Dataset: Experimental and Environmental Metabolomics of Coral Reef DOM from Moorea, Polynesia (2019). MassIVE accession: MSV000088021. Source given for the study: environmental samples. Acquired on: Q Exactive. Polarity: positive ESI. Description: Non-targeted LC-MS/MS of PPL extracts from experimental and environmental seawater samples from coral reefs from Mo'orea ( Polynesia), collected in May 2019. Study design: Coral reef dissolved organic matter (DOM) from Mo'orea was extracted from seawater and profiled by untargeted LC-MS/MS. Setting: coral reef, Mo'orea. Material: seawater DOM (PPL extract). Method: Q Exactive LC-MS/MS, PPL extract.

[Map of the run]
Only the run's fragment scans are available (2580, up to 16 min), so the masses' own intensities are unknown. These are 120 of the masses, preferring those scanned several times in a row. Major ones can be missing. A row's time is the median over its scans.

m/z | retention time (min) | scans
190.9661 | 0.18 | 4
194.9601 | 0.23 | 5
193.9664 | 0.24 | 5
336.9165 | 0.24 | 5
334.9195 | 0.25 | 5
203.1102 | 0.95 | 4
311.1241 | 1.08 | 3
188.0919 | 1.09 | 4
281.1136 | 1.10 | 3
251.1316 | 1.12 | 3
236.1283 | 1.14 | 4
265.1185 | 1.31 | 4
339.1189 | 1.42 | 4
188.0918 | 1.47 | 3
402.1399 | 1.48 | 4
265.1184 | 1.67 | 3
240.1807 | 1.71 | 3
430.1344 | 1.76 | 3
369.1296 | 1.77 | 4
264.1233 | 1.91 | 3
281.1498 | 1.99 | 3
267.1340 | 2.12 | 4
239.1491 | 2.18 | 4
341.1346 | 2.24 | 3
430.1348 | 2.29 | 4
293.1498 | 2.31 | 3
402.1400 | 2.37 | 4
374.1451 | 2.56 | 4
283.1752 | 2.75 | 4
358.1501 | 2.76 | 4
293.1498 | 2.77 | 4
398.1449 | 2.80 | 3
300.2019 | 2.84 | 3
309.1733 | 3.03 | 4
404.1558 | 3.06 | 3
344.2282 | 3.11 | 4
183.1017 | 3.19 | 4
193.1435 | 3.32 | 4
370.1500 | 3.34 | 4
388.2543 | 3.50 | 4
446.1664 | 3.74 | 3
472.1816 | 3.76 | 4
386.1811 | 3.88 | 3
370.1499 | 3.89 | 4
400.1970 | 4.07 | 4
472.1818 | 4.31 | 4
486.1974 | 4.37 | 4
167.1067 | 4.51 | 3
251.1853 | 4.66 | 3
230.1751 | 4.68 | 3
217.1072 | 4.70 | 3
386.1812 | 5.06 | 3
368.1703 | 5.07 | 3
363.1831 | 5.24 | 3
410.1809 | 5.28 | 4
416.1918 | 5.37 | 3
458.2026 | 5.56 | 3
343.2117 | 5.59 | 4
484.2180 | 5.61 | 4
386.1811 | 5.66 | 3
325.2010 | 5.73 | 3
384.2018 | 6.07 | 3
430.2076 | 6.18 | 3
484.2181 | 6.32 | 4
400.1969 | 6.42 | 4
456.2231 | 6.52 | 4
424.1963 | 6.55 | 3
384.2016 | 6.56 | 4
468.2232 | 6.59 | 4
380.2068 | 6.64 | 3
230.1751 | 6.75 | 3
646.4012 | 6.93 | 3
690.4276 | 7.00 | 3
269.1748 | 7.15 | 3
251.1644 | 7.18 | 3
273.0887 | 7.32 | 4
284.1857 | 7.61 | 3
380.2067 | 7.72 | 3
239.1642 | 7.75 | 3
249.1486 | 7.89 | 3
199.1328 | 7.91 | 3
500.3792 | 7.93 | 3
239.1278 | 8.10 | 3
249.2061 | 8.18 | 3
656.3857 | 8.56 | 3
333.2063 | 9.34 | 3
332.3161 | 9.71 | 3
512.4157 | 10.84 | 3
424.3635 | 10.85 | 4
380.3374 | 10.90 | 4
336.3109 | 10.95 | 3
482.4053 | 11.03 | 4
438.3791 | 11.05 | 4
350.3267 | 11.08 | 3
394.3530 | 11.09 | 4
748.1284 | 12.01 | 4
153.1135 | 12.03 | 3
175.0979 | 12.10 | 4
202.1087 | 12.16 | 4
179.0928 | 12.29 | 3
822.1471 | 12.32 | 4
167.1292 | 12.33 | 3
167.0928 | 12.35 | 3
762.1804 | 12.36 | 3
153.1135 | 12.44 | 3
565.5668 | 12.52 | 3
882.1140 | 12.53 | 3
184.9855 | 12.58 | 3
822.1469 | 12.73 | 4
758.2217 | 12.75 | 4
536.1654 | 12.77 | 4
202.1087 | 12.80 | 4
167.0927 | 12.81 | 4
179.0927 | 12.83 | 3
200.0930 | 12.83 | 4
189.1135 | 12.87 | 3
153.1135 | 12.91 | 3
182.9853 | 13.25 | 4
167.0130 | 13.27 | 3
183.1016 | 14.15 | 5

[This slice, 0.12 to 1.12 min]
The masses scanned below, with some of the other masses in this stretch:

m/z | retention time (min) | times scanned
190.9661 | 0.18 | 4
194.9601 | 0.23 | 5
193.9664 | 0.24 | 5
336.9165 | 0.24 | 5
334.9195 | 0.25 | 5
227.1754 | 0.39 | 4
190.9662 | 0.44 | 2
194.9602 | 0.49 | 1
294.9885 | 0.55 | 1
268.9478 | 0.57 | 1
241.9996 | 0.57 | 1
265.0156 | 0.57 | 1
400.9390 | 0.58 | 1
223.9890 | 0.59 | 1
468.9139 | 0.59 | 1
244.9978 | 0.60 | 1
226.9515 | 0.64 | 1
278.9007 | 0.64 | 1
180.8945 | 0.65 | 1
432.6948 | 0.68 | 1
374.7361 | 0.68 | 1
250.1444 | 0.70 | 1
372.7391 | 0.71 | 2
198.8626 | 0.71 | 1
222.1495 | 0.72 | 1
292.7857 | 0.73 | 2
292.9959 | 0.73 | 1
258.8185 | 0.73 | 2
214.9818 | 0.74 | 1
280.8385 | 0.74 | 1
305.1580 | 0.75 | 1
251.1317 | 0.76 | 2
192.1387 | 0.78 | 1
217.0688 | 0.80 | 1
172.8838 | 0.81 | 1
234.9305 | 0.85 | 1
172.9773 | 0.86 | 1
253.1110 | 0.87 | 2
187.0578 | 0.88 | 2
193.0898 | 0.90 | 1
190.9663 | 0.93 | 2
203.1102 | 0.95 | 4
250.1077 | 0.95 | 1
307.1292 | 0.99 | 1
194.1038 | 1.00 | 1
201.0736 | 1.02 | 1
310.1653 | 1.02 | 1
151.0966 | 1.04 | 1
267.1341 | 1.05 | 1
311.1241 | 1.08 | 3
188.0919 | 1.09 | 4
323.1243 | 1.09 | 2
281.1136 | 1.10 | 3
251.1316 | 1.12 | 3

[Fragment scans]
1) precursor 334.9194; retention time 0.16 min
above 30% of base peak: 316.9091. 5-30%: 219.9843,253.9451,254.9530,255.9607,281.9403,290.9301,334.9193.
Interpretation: Fragment formulas: 316.9091 C13H5Cl4O+, 290.9301 C12H7Cl4+, 254.9530 C12H6Cl3+. Ion C13H7Cl4O2+, likely [M+H]+ of C13H6Cl4O2; structure open. Likely class: Benzene and substituted derivatives.

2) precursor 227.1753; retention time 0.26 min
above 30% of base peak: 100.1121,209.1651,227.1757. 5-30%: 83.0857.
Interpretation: Ion formula C12H23N2O2+; adduct and structure open.

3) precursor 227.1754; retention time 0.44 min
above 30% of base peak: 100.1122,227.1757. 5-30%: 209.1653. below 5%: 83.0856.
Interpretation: Peaks explained: 209.1653 C12H21N2O+, 100.1122 C6H14N+, 83.0856 C6H11+. Ion formula C12H23N2O2+; adduct and structure open.

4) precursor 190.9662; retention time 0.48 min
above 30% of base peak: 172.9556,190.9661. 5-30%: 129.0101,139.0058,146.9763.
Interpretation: Peaks explained: 172.9556 C7H3Cl2O+, 146.9763 C6H5Cl2+. Ion C7H5Cl2O2+, likely [M+H]+ of C7H4Cl2O2; structure open. Likely class: Benzene and substituted derivatives.
Ranked candidates for C7H4Cl2O2 [M+H]+:
  2,4-Dichlorobenzoic acid, O=C(O)c1ccc(Cl)cc1Cl: 0.30
  2,6-dichlorobenzoic acid, O=C(O)c1c(Cl)cccc1Cl: 0.10
  2,5-dichlorobenzoic acid, O=C(O)c1cc(Cl)ccc1Cl: 0.09
  3,4-dichlorobenzoic acid, O=C(O)c1ccc(Cl)c(Cl)c1: 0.05
  2,3-dichlorobenzoic acid, O=C(O)c1cccc(Cl)c1Cl: 0.05
  not listed: 0.41

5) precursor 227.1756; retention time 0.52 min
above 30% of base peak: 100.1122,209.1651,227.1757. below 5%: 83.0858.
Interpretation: Fragment formulas: 209.1651 C12H21N2O+, 100.1122 C6H14N+. Ion formula C12H23N2O2+; adduct and structure open.

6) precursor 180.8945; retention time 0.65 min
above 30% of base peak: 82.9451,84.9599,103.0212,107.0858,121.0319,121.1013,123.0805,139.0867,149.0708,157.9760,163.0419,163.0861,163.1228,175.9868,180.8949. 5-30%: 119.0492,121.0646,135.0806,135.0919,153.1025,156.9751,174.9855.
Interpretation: No formula scored well. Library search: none.

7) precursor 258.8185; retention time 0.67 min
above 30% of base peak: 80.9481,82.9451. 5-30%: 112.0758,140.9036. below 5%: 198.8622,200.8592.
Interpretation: Likely inorganic or metal-containing ion.

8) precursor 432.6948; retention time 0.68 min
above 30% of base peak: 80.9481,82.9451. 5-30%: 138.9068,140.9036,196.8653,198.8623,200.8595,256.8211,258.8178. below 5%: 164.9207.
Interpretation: Likely inorganic or metal-containing ion.

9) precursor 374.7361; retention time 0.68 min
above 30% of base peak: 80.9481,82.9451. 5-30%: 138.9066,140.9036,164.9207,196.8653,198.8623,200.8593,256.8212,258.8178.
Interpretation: Likely inorganic or metal-containing ion.

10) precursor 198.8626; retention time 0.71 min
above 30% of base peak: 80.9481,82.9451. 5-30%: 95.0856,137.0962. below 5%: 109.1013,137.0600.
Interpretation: Likely inorganic or metal-containing ion.

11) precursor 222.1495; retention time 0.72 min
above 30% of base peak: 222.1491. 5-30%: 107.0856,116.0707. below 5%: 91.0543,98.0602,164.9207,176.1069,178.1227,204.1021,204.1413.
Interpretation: Fragment formulas: 178.1227 C11H16NO+, 176.1069 C11H14NO+, 116.0707 C5H10NO2+, 107.0856 C8H11+, 98.0602 C5H8NO+, 91.0543 C7H7+. Ion formula C13H20NO2+; adduct and structure open.

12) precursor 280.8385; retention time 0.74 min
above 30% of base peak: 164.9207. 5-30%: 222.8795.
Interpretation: Likely inorganic or metal-containing ion.

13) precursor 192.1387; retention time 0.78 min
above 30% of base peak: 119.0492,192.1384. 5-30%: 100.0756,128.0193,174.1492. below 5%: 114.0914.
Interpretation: Fragment formulas: 119.0492 C8H7O+, 100.0756 C5H10NO+. Ion formula C12H18NO+; adduct and structure open. Likely class: Benzene and substituted derivatives.

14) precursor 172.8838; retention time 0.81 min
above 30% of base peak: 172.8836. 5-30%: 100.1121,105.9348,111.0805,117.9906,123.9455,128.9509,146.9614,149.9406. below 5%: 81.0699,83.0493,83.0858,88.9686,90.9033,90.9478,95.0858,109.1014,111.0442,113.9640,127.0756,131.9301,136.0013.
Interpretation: No formula scored well. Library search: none.

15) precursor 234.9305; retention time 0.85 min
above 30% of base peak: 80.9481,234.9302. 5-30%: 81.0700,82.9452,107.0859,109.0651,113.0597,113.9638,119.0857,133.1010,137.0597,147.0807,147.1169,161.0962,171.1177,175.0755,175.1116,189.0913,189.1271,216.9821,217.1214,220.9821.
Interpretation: No formula scored well. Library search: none.

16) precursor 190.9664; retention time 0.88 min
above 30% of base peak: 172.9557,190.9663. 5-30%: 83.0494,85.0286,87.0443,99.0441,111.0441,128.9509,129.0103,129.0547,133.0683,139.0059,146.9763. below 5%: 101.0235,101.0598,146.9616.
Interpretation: Peaks explained: 172.9557 C7H3Cl2O+, 146.9763 C6H5Cl2+. Ion C7H5Cl2O2+, likely [M+H]+ of C7H4Cl2O2; structure open.

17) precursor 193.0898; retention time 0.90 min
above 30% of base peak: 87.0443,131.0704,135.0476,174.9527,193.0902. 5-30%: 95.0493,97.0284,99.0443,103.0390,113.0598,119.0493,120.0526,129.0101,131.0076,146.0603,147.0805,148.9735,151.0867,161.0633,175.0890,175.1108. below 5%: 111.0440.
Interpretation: Best ion formula, uncertain: C8H17O3S+. This scan alone may not settle the call.

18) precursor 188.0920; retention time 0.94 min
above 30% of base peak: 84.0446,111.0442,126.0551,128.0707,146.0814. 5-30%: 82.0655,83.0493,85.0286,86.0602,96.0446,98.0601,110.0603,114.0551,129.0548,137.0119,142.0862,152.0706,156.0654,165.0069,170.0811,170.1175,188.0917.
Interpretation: Fragment formulas: 128.0707 C6H10NO2+, 126.0551 C6H8NO2+, 111.0442 C6H7O2+, 84.0446 C4H6NO+. Ion formula C8H14NO4+; adduct and structure open. Likely class: Organooxygen compounds.

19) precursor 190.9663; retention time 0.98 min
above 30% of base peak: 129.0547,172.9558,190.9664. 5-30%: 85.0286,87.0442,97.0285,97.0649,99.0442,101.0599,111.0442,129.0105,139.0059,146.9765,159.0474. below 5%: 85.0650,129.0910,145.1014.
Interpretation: Precursor loses H2O to 172.9558, CO2 to 146.9765. Ion C7H5Cl2O2+, likely [M+H]+ of C7H4Cl2O2; structure open.

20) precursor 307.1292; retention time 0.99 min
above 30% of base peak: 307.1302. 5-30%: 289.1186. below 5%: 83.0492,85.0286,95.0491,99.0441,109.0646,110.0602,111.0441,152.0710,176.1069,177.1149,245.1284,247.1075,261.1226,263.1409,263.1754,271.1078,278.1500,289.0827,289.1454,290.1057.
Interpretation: Peaks explained: 289.1186 C15H17N2O4+, 271.1078 C15H15N2O3+, 176.1069 C11H14NO+. Best ion formula, uncertain: C15H19N2O5+.

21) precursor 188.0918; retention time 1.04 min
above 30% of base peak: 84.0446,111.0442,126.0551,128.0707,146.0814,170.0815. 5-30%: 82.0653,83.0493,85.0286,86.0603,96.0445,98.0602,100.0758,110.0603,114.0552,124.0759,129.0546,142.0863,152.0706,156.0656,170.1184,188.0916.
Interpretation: Assigned ions: 128.0707 C6H10NO2+, 126.0551 C6H8NO2+, 111.0442 C6H7O2+, 84.0446 C4H6NO+. Ion formula C8H14NO4+; adduct and structure open. Likely class: Organooxygen compounds.

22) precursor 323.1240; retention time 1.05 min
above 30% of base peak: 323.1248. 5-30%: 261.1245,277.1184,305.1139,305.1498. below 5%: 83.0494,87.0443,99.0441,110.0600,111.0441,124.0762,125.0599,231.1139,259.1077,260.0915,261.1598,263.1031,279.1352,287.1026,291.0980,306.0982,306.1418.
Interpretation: Fragments: 305.1139 C15H17N2O5+, 277.1184 C14H17N2O4+. Ion formula C15H19N2O6+; adduct and structure open.

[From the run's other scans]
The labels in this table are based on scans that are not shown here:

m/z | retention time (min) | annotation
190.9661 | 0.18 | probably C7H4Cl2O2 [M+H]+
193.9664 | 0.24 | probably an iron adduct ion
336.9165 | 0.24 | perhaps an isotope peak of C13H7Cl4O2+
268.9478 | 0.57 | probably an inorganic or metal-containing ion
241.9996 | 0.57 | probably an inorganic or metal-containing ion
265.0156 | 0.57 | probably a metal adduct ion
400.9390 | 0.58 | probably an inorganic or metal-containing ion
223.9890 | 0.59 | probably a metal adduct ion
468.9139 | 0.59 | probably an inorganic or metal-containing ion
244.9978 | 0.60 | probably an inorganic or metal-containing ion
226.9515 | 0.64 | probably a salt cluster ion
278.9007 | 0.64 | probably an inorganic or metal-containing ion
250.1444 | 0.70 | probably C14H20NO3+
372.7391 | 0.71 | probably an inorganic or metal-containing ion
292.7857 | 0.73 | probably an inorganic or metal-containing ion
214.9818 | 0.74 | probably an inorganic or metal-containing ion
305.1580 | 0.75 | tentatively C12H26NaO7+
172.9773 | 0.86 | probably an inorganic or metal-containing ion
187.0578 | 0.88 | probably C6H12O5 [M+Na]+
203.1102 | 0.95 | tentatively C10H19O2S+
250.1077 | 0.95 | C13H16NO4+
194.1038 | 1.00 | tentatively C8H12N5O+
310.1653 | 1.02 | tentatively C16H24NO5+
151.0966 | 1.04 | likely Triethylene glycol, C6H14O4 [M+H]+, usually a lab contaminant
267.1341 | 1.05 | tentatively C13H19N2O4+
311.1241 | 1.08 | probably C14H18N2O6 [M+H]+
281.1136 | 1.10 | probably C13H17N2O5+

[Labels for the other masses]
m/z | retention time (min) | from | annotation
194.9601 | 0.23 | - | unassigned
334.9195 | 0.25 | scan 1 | probably C13H6Cl4O2 [M+H]+
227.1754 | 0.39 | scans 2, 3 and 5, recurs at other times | C12H23N2O2+ (perhaps background, or a peak's tail)
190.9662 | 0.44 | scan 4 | probably C7H4Cl2O2 [M+H]+
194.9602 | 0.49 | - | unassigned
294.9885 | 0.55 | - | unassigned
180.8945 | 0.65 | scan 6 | unassigned
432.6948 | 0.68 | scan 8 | probably an inorganic or metal-containing ion
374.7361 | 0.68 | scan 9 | probably an inorganic or metal-containing ion
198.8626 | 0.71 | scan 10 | probably an inorganic or metal-containing ion
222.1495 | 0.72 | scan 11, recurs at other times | C13H20NO2+ (perhaps background, or a peak's tail)
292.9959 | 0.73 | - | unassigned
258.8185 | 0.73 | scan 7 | probably an inorganic or metal-containing ion
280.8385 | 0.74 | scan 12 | probably an inorganic or metal-containing ion
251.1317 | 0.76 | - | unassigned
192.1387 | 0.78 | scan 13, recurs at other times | C12H18NO+ (perhaps background, or a peak's tail)
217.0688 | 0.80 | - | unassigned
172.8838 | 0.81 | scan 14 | unassigned
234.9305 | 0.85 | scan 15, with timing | probably [M+2Na-H]+ of the molecule that gives 190.9663 (C7H4Cl2O2)
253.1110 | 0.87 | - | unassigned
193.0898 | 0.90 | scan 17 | tentatively C8H17O3S+
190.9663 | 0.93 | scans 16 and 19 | probably C7H4Cl2O2 [M+H]+
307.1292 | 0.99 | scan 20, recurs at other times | tentatively C15H19N2O5+ (perhaps background, or a peak's tail)
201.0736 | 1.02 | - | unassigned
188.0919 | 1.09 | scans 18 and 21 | C8H14NO4+
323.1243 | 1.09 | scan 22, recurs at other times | C15H19N2O6+ (perhaps background, or a peak's tail)
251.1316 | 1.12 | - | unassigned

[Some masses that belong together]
- At 0.93 min, 2 masses probably come from one molecule, C7H4Cl2O2: 190.9663 [M+H]+ and 234.9305 [M+2Na-H]+.